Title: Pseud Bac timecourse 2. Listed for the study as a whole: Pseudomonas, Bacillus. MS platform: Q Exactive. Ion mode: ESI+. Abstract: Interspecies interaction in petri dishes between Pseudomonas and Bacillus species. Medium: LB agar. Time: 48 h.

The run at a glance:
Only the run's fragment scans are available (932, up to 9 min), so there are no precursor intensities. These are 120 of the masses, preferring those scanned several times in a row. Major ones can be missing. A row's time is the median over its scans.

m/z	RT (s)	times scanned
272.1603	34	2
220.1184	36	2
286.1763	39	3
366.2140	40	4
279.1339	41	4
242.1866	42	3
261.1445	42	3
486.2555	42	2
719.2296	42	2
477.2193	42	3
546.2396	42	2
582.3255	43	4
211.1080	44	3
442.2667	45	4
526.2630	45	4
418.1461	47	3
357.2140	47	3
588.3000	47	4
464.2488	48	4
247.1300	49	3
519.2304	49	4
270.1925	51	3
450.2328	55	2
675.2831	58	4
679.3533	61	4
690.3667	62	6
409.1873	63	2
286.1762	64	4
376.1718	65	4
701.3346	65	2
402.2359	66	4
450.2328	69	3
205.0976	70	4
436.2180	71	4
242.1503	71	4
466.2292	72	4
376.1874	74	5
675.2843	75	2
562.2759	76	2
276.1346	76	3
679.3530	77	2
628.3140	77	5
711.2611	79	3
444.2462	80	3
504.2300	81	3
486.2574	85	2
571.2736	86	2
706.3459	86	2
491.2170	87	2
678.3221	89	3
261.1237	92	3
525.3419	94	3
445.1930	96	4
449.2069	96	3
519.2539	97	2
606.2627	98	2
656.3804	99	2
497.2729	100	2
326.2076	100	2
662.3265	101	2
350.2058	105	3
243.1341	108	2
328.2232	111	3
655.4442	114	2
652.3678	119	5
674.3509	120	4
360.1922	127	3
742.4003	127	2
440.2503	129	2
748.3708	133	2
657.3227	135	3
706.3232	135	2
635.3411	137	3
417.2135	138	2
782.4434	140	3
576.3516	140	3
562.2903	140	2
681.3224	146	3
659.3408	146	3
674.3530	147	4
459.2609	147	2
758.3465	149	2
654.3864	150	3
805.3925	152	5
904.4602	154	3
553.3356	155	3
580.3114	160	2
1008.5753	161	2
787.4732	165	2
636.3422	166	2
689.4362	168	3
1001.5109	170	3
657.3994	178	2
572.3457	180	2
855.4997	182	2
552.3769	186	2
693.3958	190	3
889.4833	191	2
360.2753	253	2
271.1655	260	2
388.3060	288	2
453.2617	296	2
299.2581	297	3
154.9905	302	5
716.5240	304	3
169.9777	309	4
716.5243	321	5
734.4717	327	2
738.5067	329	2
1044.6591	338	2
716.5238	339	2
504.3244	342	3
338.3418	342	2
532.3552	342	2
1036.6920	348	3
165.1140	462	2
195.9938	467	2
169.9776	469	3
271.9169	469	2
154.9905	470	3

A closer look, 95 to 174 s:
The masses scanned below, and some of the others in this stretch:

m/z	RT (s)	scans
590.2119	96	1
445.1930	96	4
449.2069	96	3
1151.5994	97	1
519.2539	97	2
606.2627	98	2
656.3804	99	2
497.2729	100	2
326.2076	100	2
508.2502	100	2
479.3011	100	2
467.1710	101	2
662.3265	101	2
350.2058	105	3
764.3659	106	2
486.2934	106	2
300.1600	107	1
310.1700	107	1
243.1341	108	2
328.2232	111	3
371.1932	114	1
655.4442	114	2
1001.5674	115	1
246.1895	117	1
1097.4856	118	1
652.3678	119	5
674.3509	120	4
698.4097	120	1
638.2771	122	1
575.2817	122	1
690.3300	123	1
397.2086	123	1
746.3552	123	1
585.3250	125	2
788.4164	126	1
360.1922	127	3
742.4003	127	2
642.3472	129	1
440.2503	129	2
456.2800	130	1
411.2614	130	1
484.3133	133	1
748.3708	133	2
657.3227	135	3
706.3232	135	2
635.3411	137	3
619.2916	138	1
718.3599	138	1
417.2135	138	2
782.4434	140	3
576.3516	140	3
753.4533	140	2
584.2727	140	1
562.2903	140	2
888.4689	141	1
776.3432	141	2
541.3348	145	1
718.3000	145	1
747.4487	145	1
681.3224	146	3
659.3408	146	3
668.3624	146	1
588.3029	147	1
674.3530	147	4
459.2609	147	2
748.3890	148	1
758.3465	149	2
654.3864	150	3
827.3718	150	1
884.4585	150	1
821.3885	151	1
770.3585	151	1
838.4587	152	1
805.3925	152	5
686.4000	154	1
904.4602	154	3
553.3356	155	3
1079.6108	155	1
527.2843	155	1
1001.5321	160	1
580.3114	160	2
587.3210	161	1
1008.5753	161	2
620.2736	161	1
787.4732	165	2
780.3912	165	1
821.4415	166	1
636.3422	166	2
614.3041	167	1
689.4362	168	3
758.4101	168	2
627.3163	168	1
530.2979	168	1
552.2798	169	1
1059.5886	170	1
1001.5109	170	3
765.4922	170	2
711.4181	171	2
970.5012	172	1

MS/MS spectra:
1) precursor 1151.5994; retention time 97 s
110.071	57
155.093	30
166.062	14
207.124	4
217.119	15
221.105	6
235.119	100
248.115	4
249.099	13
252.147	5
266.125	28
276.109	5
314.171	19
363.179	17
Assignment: By mass alone: 155.093 C6H11N4O+, 110.071 C5H8N3+.

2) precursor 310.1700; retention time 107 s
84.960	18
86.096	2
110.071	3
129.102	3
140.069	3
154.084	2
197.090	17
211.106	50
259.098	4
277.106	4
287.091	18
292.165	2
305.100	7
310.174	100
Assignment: By mass alone: 129.102 C6H13N2O+, 110.071 C5H8N3+.

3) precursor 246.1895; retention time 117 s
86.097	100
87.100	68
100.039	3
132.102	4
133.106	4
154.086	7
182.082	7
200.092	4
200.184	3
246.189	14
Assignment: By mass alone: 86.097 C5H12N+.

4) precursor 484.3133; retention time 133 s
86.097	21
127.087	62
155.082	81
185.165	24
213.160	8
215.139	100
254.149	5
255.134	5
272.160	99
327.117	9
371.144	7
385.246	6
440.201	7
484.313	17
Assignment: Tentatively CC(C)CC(NC(=O)C(N)C(C)C)C(=O)NCC(=O)N1CCCC1C(=O)NC(C(=O)O)C(C)C or a related isomer (C23H41N5O6, [M+H]+). Estimated probability 0.50.
Peak assignments:
484.313: precursor
272.160: C12H22N3O4+
255.134: C12H19N2O4+
215.139: C10H19N2O3+
213.160: C11H21N2O2+
185.165: C10H21N2O+
155.082: C7H11N2O2+
127.087: C6H11N2O+
86.097: C5H12N+
Ranked candidates for C23H41N5O6 [M+H]+:
CC(C)CC(NC(=O)C(N)C(C)C)C(=O)NCC(=O)N1CCCC1C(=O)NC(C(=O)O)C(C)C: 0.20
CCC(C)C(NC(=O)C(N)C(C)C)C(=O)NCC(=O)N1CCCC1C(=O)NC(C(=O)O)C(C)C (in silico): 0.04
CCC(C)C(N)C(=O)NC(C(=O)NCC(=O)N1CCCC1C(=O)NC(C(=O)O)C(C)C)C(C)C (in silico): 0.03
none of these: 0.73

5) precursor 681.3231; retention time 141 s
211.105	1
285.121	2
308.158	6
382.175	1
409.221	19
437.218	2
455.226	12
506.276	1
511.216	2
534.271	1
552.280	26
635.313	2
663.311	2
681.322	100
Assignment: Tentatively CC(NC(=O)C(N)C(C)C)C(=O)N1CCCC1C(=O)NC(Cc1ccccc1)C(=O)N1CCCC1C(=O)NC(CCC(=O)O)C(=O)O or a related isomer (C32H46N6O9, [M+Na]+). Estimated probability 0.51.
Peak assignments:
681.322: precursor
663.311: C32H44N6NaO8+ (H2O lost)
552.280: C27H39N5NaO6+ (C5H7NO3 lost)
382.175: C19H25N3NaO4+
285.121: C14H18N2NaO3+
211.105: C8H16N2NaO3+
Ranked candidates for C32H46N6O9 [M+Na]+:
CC(NC(=O)C(N)C(C)C)C(=O)N1CCCC1C(=O)NC(Cc1ccccc1)C(=O)N1CCCC1C(=O)NC(CCC(=O)O)C(=O)O: 0.35
none of these: 0.65

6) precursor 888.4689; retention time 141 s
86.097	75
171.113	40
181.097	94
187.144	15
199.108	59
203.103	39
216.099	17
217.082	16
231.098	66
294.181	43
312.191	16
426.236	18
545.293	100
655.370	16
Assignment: Ion C38H66N9O15+, likely [M+H]+ of C38H65N9O15; structure open. Estimated probability 0.80. Class: Polypeptides.
Peak assignments:
294.181: C15H24N3O3+
231.098: C9H15N2O5+
217.082: C8H13N2O5+
203.103: C8H15N2O4+
199.108: C9H15N2O3+
187.144: C9H19N2O2+
181.097: C9H13N2O2+
171.113: C8H15N2O2+
86.097: C5H12N+

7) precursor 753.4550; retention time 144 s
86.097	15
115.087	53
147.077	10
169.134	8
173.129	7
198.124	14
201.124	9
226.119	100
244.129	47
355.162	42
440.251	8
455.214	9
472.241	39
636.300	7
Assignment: Ion formula probably C35H61N8O10+. A better scan would help confirm this. Estimated probability 0.60.
Peak assignments:
472.241: C20H34N5O8+
455.214: C20H31N4O8+
244.129: C10H18N3O4+
226.119: C10H16N3O3+
201.124: C9H17N2O3+
198.124: C9H16N3O2+
173.129: C8H17N2O2+
169.134: C9H17N2O+
147.077: C5H11N2O3+
115.087: C5H11N2O+
86.097: C5H12N+

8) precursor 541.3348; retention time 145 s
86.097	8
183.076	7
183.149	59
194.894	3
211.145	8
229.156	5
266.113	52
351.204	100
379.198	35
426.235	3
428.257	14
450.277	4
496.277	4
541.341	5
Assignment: Ion formula probably C25H45N6O7+. A better scan would help confirm this. Estimated probability 0.72.
Peak assignments:
541.341: precursor
496.277: C23H38N5O7+ (C2H7N lost)
379.198: C18H27N4O5+ (C7H18N2O2 lost)
351.204: C17H27N4O4+ (C8H18N2O3 lost)
266.113: C12H16N3O4+
211.145: C11H19N2O2+
183.149: C10H19N2O+
183.076: C8H11N2O3+
86.097: C5H12N+

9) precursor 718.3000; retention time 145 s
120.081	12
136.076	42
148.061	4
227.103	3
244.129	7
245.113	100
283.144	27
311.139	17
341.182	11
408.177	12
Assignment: By mass alone: 136.076 C8H10NO+, 120.081 C8H10N+.

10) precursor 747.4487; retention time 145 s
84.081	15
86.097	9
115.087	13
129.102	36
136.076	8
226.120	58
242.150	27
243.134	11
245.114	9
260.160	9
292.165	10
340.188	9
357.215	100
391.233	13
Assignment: By mass alone: 136.076 C8H10NO+, 129.102 C6H13N2O+, 115.087 C5H11N2O+, 86.097 C5H12N+, 84.081 C5H10N+.

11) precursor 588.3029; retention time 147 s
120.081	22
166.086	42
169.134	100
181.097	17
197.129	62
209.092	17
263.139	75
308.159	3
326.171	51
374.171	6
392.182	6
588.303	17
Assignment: [M+H]+ of C29H41N5O8; probably CC(C)C(NC(=O)C1CCCN1)C(=O)NC(CCC(=O)O)C(=O)N1CCCC1C(=O)NC(Cc1ccccc1)C(=O)O or a near isomer. Estimated probability 0.79. Class: Polypeptides.
Peak assignments:
588.303: precursor
392.182: C19H26N3O6+ (C10H16N2O2 lost)
374.171: C19H24N3O5+
326.171: C15H24N3O5+
263.139: C14H19N2O3+
209.092: C10H13N2O3+
197.129: C10H17N2O2+
181.097: C9H13N2O2+
169.134: C9H17N2O+
166.086: C9H12NO2+
120.081: C8H10N+

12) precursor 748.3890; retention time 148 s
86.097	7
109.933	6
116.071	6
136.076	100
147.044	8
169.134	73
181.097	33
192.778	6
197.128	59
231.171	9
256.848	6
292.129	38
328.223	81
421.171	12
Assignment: Tentatively CC(C)CC(NC(=O)C(NC(=O)C1CCCN1C(=O)C(CCC(=O)O)NC(=O)C(CCC(N)=O)NC(=O)C(N)Cc1ccc(O)cc1)C(C)C)C(=O)O or a related isomer (C35H53N7O11, [M+H]+). Estimated probability 0.52. Class: Carboxylic acids and derivatives.
Peak assignments:
328.223: C16H30N3O4+
292.129: C14H18N3O4+
231.171: C11H23N2O3+
197.128: C10H17N2O2+
181.097: C9H13N2O2+
169.134: C9H17N2O+
147.044: C9H7O2+
136.076: C8H10NO+
116.071: C5H10NO2+
86.097: C5H12N+
Ranked candidates for C35H53N7O11 [M+H]+:
CC(C)CC(NC(=O)C(NC(=O)C1CCCN1C(=O)C(CCC(=O)O)NC(=O)C(CCC(N)=O)NC(=O)C(N)Cc1ccc(O)cc1)C(C)C)C(=O)O: 0.37
none of these: 0.63

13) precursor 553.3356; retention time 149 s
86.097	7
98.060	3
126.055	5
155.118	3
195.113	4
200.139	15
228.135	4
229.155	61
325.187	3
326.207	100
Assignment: Tentatively CCC(C)C(NC(=O)C(N)CC(N)=O)C(=O)N1CCCC1C(=O)N1CCCC1C(=O)NC(CC(C)C)C(=O)O or a related isomer (C26H44N6O7, [M+H]+). Estimated probability 0.53. Class: Polypeptides.
Peak assignments:
326.207: C16H28N3O4+
229.155: C11H21N2O3+
228.135: C10H18N3O3+
200.139: C9H18N3O2+
126.055: C6H8NO2+
86.097: C5H12N+

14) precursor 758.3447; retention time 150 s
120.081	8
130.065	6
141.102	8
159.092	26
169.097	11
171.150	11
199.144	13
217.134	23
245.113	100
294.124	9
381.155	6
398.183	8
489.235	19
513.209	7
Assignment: Ion C34H48N9O11+, likely [M+H]+ of C34H47N9O11; structure open. Estimated probability 0.89. Class: Polypeptides. A better scan would help confirm this.
Peak assignments:
294.124: C17H16N3O2+
245.113: C10H17N2O5+
217.134: C13H17N2O+
199.144: C10H19N2O2+
171.150: C9H19N2O+
169.097: C8H13N2O2+
159.092: C10H11N2+
141.102: C7H13N2O+
130.065: C9H8N+
120.081: C8H10N+
Ranked candidates for C34H47N9O11 [M+H]+:
CC(C)C(NC(=O)C(CCC(N)=O)NC(=O)C(CC(=O)O)NC(=O)C(Cc1c[nH]c2ccccc12)NC(=O)C1CCCN1C(=O)C(N)CC(N)=O)C(=O)O (in silico): 0.18
none of these: 0.82

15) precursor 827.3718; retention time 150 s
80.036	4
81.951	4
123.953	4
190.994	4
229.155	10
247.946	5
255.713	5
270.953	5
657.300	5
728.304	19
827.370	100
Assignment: Ion C37H56N8NaO10S+, likely [M+Na]+ of C37H56N8O10S; structure open. Another ion of the same compound would help confirm this. Estimated probability 0.81.
Peak assignments:
827.370: precursor
728.304: C32H47N7NaO9S+ (C5H9NO lost)
229.155: C11H21N2O3+
190.994: C4H3N2O7+

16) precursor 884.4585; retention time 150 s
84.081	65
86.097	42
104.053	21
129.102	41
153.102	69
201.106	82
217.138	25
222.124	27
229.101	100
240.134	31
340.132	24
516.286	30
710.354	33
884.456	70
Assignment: By mass alone: 153.102 C8H13N2O+, 129.102 C6H13N2O+, 86.097 C5H12N+, 84.081 C5H10N+.

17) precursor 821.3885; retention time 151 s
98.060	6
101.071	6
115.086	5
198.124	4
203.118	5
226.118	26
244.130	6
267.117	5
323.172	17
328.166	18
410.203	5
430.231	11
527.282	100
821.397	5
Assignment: By mass alone: 115.086 C5H11N2O+, 101.071 C4H9N2O+, 98.060 C5H8NO+.

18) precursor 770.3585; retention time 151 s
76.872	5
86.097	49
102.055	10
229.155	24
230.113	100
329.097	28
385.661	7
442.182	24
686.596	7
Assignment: Ion C33H52N7O14+, likely [M+H]+ of C33H51N7O14; structure open. Estimated probability 0.74.
Peak assignments:
442.182: C19H28N3O9+
230.113: C9H16N3O4+
229.155: C11H21N2O3+
102.055: C4H8NO2+
86.097: C5H12N+

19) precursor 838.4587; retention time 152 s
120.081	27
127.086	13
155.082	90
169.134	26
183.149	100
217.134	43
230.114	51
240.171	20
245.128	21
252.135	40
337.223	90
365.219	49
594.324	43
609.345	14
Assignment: By mass alone: 169.134 C9H17N2O+, 155.082 C7H11N2O2+, 120.081 C8H10N+.

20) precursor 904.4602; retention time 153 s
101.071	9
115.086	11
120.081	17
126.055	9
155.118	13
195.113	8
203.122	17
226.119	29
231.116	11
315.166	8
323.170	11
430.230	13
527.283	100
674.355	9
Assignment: Ion C42H66N9O11S+, likely [M+H]+ of C42H65N9O11S; structure open. Estimated probability 0.75.
Peak assignments:
323.170: C14H27O8+
203.122: C9H19N2OS+
155.118: C8H15N2O+
126.055: C6H8NO2+
120.081: C8H10N+
115.086: C5H11N2O+
101.071: C4H9N2O+
Ranked candidates for C42H65N9O11S [M+H]+:
CSCCC(NC(=O)C(N)C(C)C)C(=O)NC(Cc1ccccc1)C(=O)N1CCCC1C(=O)N1CCCC1C(=O)NC(CCC(N)=O)C(=O)NC(CO)C(=O)NC(C(=O)O)C(C)C (in silico): 0.10
CSCCC(N)C(=O)NC(C(=O)NC(Cc1ccccc1)C(=O)N1CCCC1C(=O)N1CCCC1C(=O)NC(CCC(N)=O)C(=O)NC(CO)C(=O)NC(C(=O)O)C(C)C)C(C)C (in silico): 0.03
none of these: 0.87

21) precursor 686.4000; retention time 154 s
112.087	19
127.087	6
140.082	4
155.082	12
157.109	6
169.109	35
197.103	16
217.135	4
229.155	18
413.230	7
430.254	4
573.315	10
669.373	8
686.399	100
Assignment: Tentatively CCC(C)C(NC(=O)C1CCCN1C(=O)C(Cc1ccccc1)NC(=O)C1CCCN1C(=O)CNC(=O)C(N)CCCNC(=N)N)C(=O)O or a related isomer (C33H51N9O7, [M+H]+). Estimated probability 0.69.
Peak assignments:
686.399: precursor
669.373: C33H49N8O7+ (NH3 lost)
573.315: C27H41N8O6+ (C6H11NO lost)
229.155: C11H21N2O3+
217.135: C13H17N2O+
197.103: C8H13N4O2+
169.109: C7H13N4O+
157.109: C6H13N4O+
155.082: C7H11N2O2+
140.082: C6H10N3O+
127.087: C6H11N2O+
112.087: C5H10N3+

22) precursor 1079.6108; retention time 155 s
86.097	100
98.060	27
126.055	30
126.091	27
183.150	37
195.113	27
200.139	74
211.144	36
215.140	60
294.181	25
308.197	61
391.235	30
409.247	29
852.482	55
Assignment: Tentatively CCC(C)C(NC(=O)C(N)CC(N)=O)C(=O)N1CCCC1C(=O)N1CCCC1C(=O)NC(CC(C)C)C(=O)NC(C(=O)NC(CCC(N)=O)C(=O)NC(C(=O)N1CCCC1C(=O)NC(C(=O)O)C(C)C)C(C)O)C(C)O or a related isomer (C49H82N12O15, [M+H]+). Estimated probability 0.51.
Peak assignments:
308.197: C16H26N3O3+
294.181: C15H24N3O3+
215.140: C10H19N2O3+
211.144: C11H19N2O2+
200.139: C9H18N3O2+
195.113: C10H15N2O2+
183.150: C10H19N2O+
126.091: C7H12NO+
126.055: C6H8NO2+
98.060: C5H8NO+
86.097: C5H12N+
Ranked candidates for C49H82N12O15 [M+H]+:
CCC(C)C(NC(=O)C(N)CC(N)=O)C(=O)N1CCCC1C(=O)N1CCCC1C(=O)NC(CC(C)C)C(=O)NC(C(=O)NC(CCC(N)=O)C(=O)NC(C(=O)N1CCCC1C(=O)NC(C(=O)O)C(C)C)C(C)O)C(C)O: 0.29
none of these: 0.71

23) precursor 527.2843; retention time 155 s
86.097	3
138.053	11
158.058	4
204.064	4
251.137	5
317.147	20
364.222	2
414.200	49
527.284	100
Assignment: Ion C26H40N4NaO6+, likely [M+Na]+ of C26H40N4O6; structure open. Estimated probability 0.99.
Peak assignments:
527.284: precursor
414.200: C20H29N3NaO5+ (C6H11NO lost)
317.147: C15H22N2NaO4+
251.137: C11H20N2NaO3+
204.064: C9H11NNaO3+
158.058: C8H9NNaO+
138.053: C5H9NNaO2+
86.097: C5H12N+
Ranked candidates for C26H40N4O6 [M+Na]+:
CCC(C)C(NC(=O)C1CCCN1C(=O)C(NC(=O)C(N)Cc1ccc(O)cc1)C(C)CC)C(=O)O: 0.12
CCC(C)C(NC(=O)C1CCCN1C(=O)C(CC(C)C)NC(=O)C(N)Cc1ccc(O)cc1)C(=O)O (in silico): 0.03
none of these: 0.85

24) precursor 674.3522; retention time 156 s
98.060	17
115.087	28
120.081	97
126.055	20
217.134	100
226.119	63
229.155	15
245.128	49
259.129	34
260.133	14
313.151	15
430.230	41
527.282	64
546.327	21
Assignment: [M+H]+ of C32H47N7O9; probably CC(C)C(NC(=O)C(CO)NC(=O)C(CCC(N)=O)NC(=O)C1CCCN1C(=O)C1CCCN1C(=O)C(N)Cc1ccccc1)C(=O)O or a near isomer. Estimated probability 0.73. Class: Polypeptides.
Peak assignments:
527.282: C23H39N6O8+ (C9H9NO lost)
430.230: C18H32N5O7+
245.128: C14H17N2O2+
229.155: C11H21N2O3+
226.119: C10H16N3O3+
217.134: C13H17N2O+
126.055: C6H8NO2+
120.081: C8H10N+
115.087: C5H11N2O+
98.060: C5H8NO+

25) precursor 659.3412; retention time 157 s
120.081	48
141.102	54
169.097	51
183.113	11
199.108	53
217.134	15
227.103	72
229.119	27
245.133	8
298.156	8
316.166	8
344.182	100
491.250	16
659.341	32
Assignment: This mass peaks at the same time as that of scan 5, and the two masses fit one molecule, C32H46N6O9, as [M+Na]+ there and [M+H]+ here. So this ion is probably C32H47N6O9+.
Peak assignments:
659.341: precursor
491.250: C24H35N4O7+ (C8H12N2O2 lost)
344.182: C15H26N3O6+
316.166: C17H22N3O3+
298.156: C17H20N3O2+
245.133: C19H17+
229.119: C10H17N2O4+
227.103: C10H15N2O4+
217.134: C13H17N2O+
199.108: C9H15N2O3+
183.113: C9H15N2O2+
169.097: C8H13N2O2+
141.102: C7H13N2O+
120.081: C8H10N+
Ranked candidates for C32H46N6O9 [M+H]+:
CC(N)C(=O)N1CCCC1C(=O)NC(Cc1ccccc1)C(=O)N1CCCC1C(=O)NC(CCC(=O)O)C(=O)NC(C(=O)O)C(C)C (in silico): 0.23
none of these: 0.77

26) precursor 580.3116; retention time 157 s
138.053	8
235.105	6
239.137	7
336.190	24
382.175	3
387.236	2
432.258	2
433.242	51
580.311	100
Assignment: [M+Na]+ of C29H43N5O6; probably CC(C)C(N)C(=O)NC(C(=O)N1CCCC1C(=O)N1CCCC1C(=O)NC(Cc1ccccc1)C(=O)O)C(C)C or a near isomer. Estimated probability 0.78. Class: Polypeptides.
Peak assignments:
580.311: precursor
433.242: C20H34N4NaO5+ (C9H9NO lost)
387.236: C19H32N4NaO3+ (C10H11NO3 lost)
382.175: C19H25N3NaO4+ (C10H18N2O2 lost)
239.137: C10H20N2NaO3+
235.105: C10H16N2NaO3+
138.053: C5H9NNaO2+

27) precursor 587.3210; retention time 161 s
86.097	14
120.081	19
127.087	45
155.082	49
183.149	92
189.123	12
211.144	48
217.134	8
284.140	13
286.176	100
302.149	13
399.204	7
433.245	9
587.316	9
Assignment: Ion C29H43N6O7+, likely [M+H]+ of C29H42N6O7; structure open. Estimated probability 1.00. Class: Polypeptides.
Peak assignments:
587.316: precursor
433.245: C22H33N4O5+ (C7H10N2O2 lost)
399.204: C21H27N4O4+ (C8H16N2O3 lost)
302.149: C16H20N3O3+
286.176: C13H24N3O4+
284.140: C16H18N3O2+
217.134: C13H17N2O+
211.144: C11H19N2O2+
189.123: C8H17N2O3+
183.149: C10H19N2O+
155.082: C7H11N2O2+
127.087: C6H11N2O+
120.081: C8H10N+
86.097: C5H12N+
Ranked candidates for C29H42N6O7 [M+H]+:
CC(C)CC(NC(=O)C1CCCN1C(=O)C(Cc1ccccc1)NC(=O)C1CCCN1C(=O)CN)C(=O)NCC(=O)O (in silico): 0.13
CCC(C)C(NC(=O)C1CCCN1C(=O)C(Cc1ccccc1)NC(=O)C1CCCN1C(=O)CN)C(=O)NCC(=O)O (in silico): 0.06
none of these: 0.81

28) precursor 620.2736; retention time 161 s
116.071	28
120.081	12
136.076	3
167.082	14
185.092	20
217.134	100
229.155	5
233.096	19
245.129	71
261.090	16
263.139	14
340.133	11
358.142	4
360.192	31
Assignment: Ion C29H42N5O8S+, likely [M+H]+ of C29H41N5O8S; structure open. Estimated probability 1.00.
Peak assignments:
263.139: C14H19N2O3+
245.129: C14H17N2O2+
229.155: C11H21N2O3+
217.134: C13H17N2O+
185.092: C8H13N2O3+
167.082: C8H11N2O2+
120.081: C8H10N+
116.071: C5H10NO2+
Ranked candidates for C29H41N5O8S [M+H]+:
CSCCC(NC(=O)C(N)CCC(=O)O)C(=O)N1CCCC1C(=O)NC(Cc1ccccc1)C(=O)N1CCCC1C(=O)O (in silico): 0.23
none of these: 0.77

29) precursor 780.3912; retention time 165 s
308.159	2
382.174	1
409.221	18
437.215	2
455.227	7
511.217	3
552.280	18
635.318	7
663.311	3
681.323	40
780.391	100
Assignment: Ion C37H55N7NaO10+, likely [M+Na]+ of C37H55N7O10; structure open. Estimated probability 0.99. Class: Carboxylic acids and derivatives.
Peak assignments:
780.391: precursor
663.311: C32H44N6NaO8+ (C5H11NO2 lost)
Ranked candidates for C37H55N7O10 [M+Na]+:
CC(NC(=O)C(N)C(C)C)C(=O)N1CCCC1C(=O)NC(Cc1ccccc1)C(=O)N1CCCC1C(=O)NC(CCC(=O)O)C(=O)NC(C(=O)O)C(C)C (in silico): 0.21
none of these: 0.79

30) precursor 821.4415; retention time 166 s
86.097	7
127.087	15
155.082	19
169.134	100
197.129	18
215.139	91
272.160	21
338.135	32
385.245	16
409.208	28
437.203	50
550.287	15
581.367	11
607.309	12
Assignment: Ion C38H61N8O12+, likely [M+H]+ of C38H60N8O12; structure open. Estimated probability 0.91.
Peak assignments:
338.135: C15H20N3O6+
272.160: C12H22N3O4+
215.139: C10H19N2O3+
197.129: C10H17N2O2+
169.134: C9H17N2O+
155.082: C7H11N2O2+
127.087: C6H11N2O+
86.097: C5H12N+
Ranked candidates for C38H60N8O12 [M+H]+:
CC(C)CC(NC(=O)C(NC(=O)C1CCCN1C(=O)C(CCC(=O)O)NC(=O)C1CCC(=O)N1)C(C)C)C(=O)NCC(=O)N1CCCC1C(=O)NC(C(=O)O)C(C)C (in silico): 0.20
none of these: 0.80

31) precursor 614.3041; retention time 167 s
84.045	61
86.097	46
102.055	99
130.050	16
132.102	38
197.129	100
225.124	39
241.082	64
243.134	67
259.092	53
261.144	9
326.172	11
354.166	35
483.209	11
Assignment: Ion C27H44N5O11+, likely [M+H]+ of C27H43N5O11; structure open. Estimated probability 0.96. Class: Polypeptides.
Peak assignments:
483.209: C21H31N4O9+ (C6H13NO2 lost)
354.166: C16H24N3O6+
326.172: C15H24N3O5+
261.144: C11H21N2O5+
259.092: C10H15N2O6+
243.134: C11H19N2O4+
241.082: C10H13N2O5+
225.124: C11H17N2O3+
197.129: C10H17N2O2+
132.102: C6H14NO2+
130.050: C5H8NO3+
102.055: C4H8NO2+
86.097: C5H12N+
84.045: C4H6NO+
Ranked candidates for C27H43N5O11 [M+H]+:
CC(C)CC(NC(=O)C(CCC(=O)O)NC(=O)C(CCC(=O)O)NC(=O)C(CC(C)C)NC(=O)C1CCC(=O)N1)C(=O)O (in silico): 0.11
CCC(C)C(NC(=O)C(CCC(=O)O)NC(=O)C(CCC(=O)O)NC(=O)C(NC(=O)C1CCC(=O)N1)C(C)CC)C(=O)O (in silico): 0.05
none of these: 0.84

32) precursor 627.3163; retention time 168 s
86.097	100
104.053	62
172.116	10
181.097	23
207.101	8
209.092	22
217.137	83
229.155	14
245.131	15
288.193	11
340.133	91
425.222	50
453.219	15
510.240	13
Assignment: Ion C28H47N6O8S+, likely [M+H]+ of C28H46N6O8S; structure open. Estimated probability 0.91.
Peak assignments:
510.240: C23H36N5O6S+ (C5H11NO2 lost)
288.193: C13H26N3O4+
229.155: C11H21N2O3+
217.137: C10H21N2OS+
209.092: C10H13N2O3+
181.097: C9H13N2O2+
172.116: C9H18NS+
104.053: C4H10NS+
86.097: C5H12N+

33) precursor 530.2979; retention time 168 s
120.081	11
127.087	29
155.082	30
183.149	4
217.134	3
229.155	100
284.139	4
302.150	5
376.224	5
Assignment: Ion C27H40N5O6+, likely [M+H]+ of C27H39N5O6; structure open. Estimated probability 0.98. Class: Polypeptides.
Peak assignments:
376.224: C20H30N3O4+ (C7H10N2O2 lost)
302.150: C16H20N3O3+
284.139: C16H18N3O2+
229.155: C11H21N2O3+
155.082: C7H11N2O2+
127.087: C6H11N2O+
120.081: C8H10N+
Ranked candidates for C27H39N5O6 [M+H]+:
CCC(C)C(NC(=O)C1CCCN1C(=O)C(Cc1ccccc1)NC(=O)C1CCCN1C(=O)CN)C(=O)O: 0.49
CC(C)CC(NC(=O)C1CCCN1C(=O)C(Cc1ccccc1)NC(=O)C1CCCN1C(=O)CN)C(=O)O: 0.21
none of these: 0.30

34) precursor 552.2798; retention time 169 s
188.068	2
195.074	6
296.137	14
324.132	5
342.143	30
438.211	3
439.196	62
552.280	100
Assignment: Comes out with scan 33, and together they fit one molecule, C27H39N5O6, as [M+H]+ there and [M+Na]+ here. Tentatively CC(C)CC(NC(=O)C1CCCN1C(=O)C(Cc1ccccc1)NC(=O)C1CCCN1C(=O)CN)C(=O)O or a related isomer (C27H39N5O6, [M+Na]+). Estimated probability 0.52. Class: Polypeptides.
Peak assignments:
552.280: precursor
439.196: C21H28N4NaO5+ (C6H11NO lost)
438.211: C21H29N5NaO4+ (C6H10O2 lost)
342.143: C16H21N3NaO4+
195.074: C7H12N2NaO3+

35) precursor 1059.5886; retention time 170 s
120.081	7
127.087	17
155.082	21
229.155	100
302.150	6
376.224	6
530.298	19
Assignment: Elutes with scan 33, and together they fit one molecule, C27H39N5O6, as [M+H]+ there and [2M+H]+ here. So this ion is probably C54H79N10O12+.
Peak assignments:
302.150: C16H20N3O3+
229.155: C11H21N2O3+
155.082: C7H11N2O2+
127.087: C6H11N2O+
120.081: C8H10N+

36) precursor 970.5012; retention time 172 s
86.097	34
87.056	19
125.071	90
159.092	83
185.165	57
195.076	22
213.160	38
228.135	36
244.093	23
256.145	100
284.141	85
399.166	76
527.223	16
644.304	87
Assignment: Ion C45H68N11O13+, likely [M+H]+ of C45H67N11O13; structure open. Estimated probability 0.92. Class: Polypeptides.
Peak assignments:
284.141: C16H18N3O2+
256.145: C15H18N3O+
244.093: C9H14N3O5+
228.135: C10H18N3O3+
213.160: C11H21N2O2+
195.076: C9H11N2O3+
185.165: C10H21N2O+
159.092: C10H11N2+
125.071: C6H9N2O+
87.056: C3H7N2O+
86.097: C5H12N+

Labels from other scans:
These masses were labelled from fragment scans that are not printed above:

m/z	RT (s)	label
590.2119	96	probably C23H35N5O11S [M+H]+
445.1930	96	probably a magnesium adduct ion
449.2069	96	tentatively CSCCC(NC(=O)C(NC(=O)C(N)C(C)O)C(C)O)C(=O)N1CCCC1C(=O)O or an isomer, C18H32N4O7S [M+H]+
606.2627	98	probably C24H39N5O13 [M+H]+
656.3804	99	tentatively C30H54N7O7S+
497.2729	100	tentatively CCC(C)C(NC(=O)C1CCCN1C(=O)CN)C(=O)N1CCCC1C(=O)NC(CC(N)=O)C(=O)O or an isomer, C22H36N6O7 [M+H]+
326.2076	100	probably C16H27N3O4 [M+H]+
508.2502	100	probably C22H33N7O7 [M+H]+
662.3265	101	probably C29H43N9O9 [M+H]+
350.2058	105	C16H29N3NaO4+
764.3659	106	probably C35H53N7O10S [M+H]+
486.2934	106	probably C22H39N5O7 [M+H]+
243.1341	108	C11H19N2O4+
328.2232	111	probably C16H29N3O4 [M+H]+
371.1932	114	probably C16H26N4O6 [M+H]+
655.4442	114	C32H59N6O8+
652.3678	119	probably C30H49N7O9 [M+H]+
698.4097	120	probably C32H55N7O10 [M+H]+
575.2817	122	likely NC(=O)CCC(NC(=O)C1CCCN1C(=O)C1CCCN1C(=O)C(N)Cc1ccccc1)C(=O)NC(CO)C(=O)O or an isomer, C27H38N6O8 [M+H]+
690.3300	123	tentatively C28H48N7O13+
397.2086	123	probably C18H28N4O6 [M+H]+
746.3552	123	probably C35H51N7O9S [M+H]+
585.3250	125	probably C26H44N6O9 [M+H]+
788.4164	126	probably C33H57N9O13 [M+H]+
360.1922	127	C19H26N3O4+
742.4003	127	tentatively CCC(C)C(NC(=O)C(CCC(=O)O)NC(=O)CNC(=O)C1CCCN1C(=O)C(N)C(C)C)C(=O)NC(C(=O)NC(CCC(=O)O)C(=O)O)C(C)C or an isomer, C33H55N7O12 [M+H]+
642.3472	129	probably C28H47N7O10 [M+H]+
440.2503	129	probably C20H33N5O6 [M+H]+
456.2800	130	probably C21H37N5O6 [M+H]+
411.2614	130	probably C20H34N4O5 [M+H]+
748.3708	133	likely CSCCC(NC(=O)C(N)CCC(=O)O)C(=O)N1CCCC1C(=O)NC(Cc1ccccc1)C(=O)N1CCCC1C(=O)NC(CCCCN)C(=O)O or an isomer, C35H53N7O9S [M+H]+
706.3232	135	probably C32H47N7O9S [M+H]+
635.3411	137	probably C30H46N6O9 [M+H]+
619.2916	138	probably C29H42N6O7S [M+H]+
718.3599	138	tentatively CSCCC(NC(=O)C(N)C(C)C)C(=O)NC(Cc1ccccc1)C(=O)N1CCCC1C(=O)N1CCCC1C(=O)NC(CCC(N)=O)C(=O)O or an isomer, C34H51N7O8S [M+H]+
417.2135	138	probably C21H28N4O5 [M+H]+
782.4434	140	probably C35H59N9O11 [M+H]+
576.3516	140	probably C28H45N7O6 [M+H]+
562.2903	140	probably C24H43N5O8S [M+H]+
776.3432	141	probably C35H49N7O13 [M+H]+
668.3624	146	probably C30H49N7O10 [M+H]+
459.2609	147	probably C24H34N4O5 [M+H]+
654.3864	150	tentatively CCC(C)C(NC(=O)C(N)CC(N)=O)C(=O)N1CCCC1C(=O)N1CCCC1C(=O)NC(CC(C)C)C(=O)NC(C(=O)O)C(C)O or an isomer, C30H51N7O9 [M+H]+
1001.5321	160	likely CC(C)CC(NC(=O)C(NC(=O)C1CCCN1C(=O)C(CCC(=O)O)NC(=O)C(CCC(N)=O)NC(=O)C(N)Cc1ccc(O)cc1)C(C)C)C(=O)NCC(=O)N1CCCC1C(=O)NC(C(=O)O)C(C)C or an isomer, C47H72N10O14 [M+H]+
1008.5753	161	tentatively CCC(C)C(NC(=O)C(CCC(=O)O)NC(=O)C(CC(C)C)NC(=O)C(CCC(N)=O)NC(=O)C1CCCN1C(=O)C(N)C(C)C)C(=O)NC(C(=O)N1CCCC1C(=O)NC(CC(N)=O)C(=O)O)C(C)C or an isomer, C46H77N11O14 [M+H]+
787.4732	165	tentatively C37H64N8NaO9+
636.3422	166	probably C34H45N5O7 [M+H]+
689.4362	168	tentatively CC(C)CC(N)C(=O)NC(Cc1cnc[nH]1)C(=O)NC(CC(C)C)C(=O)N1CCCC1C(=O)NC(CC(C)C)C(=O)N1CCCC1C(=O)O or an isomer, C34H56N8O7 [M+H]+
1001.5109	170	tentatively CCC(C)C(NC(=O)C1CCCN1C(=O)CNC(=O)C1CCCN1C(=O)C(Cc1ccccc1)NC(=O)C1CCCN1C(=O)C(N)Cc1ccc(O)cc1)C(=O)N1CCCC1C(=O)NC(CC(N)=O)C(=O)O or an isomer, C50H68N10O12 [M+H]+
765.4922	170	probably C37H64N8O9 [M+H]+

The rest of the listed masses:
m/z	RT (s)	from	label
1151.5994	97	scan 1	no label
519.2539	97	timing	probably [M+Na]+ of the molecule that gives 497.2729 (C22H36N6O7)
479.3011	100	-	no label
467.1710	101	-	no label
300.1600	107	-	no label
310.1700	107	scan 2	no label
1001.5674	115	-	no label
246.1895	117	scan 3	no label
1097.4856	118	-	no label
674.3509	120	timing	probably [M+Na]+ of the molecule that gives 652.3678 (C30H49N7O9)
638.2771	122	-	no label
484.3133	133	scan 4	tentatively CC(C)CC(NC(=O)C(N)C(C)C)C(=O)NCC(=O)N1CCCC1C(=O)NC(C(=O)O)C(C)C or an isomer, C23H41N5O6 [M+H]+
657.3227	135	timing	probably [M+Na]+ of the molecule that gives 635.3411 (C30H46N6O9)
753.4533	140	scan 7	tentatively C35H61N8O10+
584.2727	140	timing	probably [M+Na]+ of the molecule that gives 562.2903 (C24H43N5O8S)
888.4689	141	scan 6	probably C38H65N9O15 [M+H]+
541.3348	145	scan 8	tentatively C25H45N6O7+
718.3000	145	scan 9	no label
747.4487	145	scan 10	no label
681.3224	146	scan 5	tentatively CC(NC(=O)C(N)C(C)C)C(=O)N1CCCC1C(=O)NC(Cc1ccccc1)C(=O)N1CCCC1C(=O)NC(CCC(=O)O)C(=O)O or an isomer, C32H46N6O9 [M+Na]+
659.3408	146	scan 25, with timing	probably [M+H]+ of the molecule that gives 681.3224 (C32H46N6O9)
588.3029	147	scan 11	likely CC(C)C(NC(=O)C1CCCN1)C(=O)NC(CCC(=O)O)C(=O)N1CCCC1C(=O)NC(Cc1ccccc1)C(=O)O or an isomer, C29H41N5O8 [M+H]+
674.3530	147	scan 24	likely CC(C)C(NC(=O)C(CO)NC(=O)C(CCC(N)=O)NC(=O)C1CCCN1C(=O)C1CCCN1C(=O)C(N)Cc1ccccc1)C(=O)O or an isomer, C32H47N7O9 [M+H]+
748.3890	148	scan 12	tentatively CC(C)CC(NC(=O)C(NC(=O)C1CCCN1C(=O)C(CCC(=O)O)NC(=O)C(CCC(N)=O)NC(=O)C(N)Cc1ccc(O)cc1)C(C)C)C(=O)O or an isomer, C35H53N7O11 [M+H]+
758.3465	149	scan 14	probably C34H47N9O11 [M+H]+
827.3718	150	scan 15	probably C37H56N8O10S [M+Na]+
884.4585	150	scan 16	no label
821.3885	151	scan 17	no label
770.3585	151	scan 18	probably C33H51N7O14 [M+H]+
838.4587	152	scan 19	no label
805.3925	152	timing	probably [M+H]+ of the molecule that gives 827.3718 (C37H56N8O10S)
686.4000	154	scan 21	tentatively CCC(C)C(NC(=O)C1CCCN1C(=O)C(Cc1ccccc1)NC(=O)C1CCCN1C(=O)CNC(=O)C(N)CCCNC(=N)N)C(=O)O or an isomer, C33H51N9O7 [M+H]+
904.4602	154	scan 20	probably C42H65N9O11S [M+H]+
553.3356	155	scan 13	tentatively CCC(C)C(NC(=O)C(N)CC(N)=O)C(=O)N1CCCC1C(=O)N1CCCC1C(=O)NC(CC(C)C)C(=O)O or an isomer, C26H44N6O7 [M+H]+
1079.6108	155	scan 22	tentatively CCC(C)C(NC(=O)C(N)CC(N)=O)C(=O)N1CCCC1C(=O)N1CCCC1C(=O)NC(CC(C)C)C(=O)NC(C(=O)NC(CCC(N)=O)C(=O)NC(C(=O)N1CCCC1C(=O)NC(C(=O)O)C(C)C)C(C)O)C(C)O or an isomer, C49H82N12O15 [M+H]+
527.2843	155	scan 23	probably C26H40N4O6 [M+Na]+
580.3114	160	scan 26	likely CC(C)C(N)C(=O)NC(C(=O)N1CCCC1C(=O)N1CCCC1C(=O)NC(Cc1ccccc1)C(=O)O)C(C)C or an isomer, C29H43N5O6 [M+Na]+
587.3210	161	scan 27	probably C29H42N6O7 [M+H]+
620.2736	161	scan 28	probably C29H41N5O8S [M+H]+
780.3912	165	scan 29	probably C37H55N7O10 [M+Na]+
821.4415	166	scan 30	probably C38H60N8O12 [M+H]+
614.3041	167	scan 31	probably C27H43N5O11 [M+H]+
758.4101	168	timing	probably [M+H]+ of the molecule that gives 780.3912 (C37H55N7O10)
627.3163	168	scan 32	probably C28H46N6O8S [M+H]+
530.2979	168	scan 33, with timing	probably [M+H]+ of the molecule that gives 552.2798 (C27H39N5O6)
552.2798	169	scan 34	tentatively CC(C)CC(NC(=O)C1CCCN1C(=O)C(Cc1ccccc1)NC(=O)C1CCCN1C(=O)CN)C(=O)O or an isomer, C27H39N5O6 [M+Na]+
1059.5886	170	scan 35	C54H79N10O12+
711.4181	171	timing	probably [M+Na]+ of the molecule that gives 689.4362 (C34H56N8O7)
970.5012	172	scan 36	probably C45H67N11O13 [M+H]+

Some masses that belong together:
- At 100 s, 2 masses probably come from one molecule, tentatively CCC(C)C(NC(=O)C1CCCN1C(=O)CN)C(=O)N1CCCC1C(=O)NC(CC(N)=O)C(=O)O or an isomer (C22H36N6O7): 497.2729 [M+H]+ and 519.2539 [M+Na]+.
- At 119 s, 2 masses probably come from one molecule, C30H49N7O9: 652.3678 [M+H]+ and 674.3509 [M+Na]+.
- At 137 s, 2 masses probably come from one molecule, C30H46N6O9: 635.3411 [M+H]+ and 657.3227 [M+Na]+.
- At 140 s, 2 masses probably come from one molecule, C24H43N5O8S: 562.2903 [M+H]+ and 584.2727 [M+Na]+.
- At 146 s, 2 masses probably come from one molecule, tentatively CC(NC(=O)C(N)C(C)C)C(=O)N1CCCC1C(=O)NC(Cc1ccccc1)C(=O)N1CCCC1C(=O)NC(CCC(=O)O)C(=O)O or an isomer (C32H46N6O9): 681.3224 [M+Na]+ and 659.3408 [M+H]+.
- At 150 s, 2 masses probably come from one molecule, C37H56N8O10S: 827.3718 [M+Na]+ and 805.3925 [M+H]+.
- At 165 s, 2 masses probably come from one molecule, C37H55N7O10: 780.3912 [M+Na]+ and 758.4101 [M+H]+.
- At 168 s, 2 masses probably come from one molecule, tentatively CC(C)CC(N)C(=O)NC(Cc1cnc[nH]1)C(=O)NC(CC(C)C)C(=O)N1CCCC1C(=O)NC(CC(C)C)C(=O)N1CCCC1C(=O)O or an isomer (C34H56N8O7): 689.4362 [M+H]+ and 711.4181 [M+Na]+.
- At 169 s, 2 masses probably come from one molecule, tentatively CC(C)CC(NC(=O)C1CCCN1C(=O)C(Cc1ccccc1)NC(=O)C1CCCN1C(=O)CN)C(=O)O or an isomer (C27H39N5O6): 552.2798 [M+Na]+ and 530.2979 [M+H]+.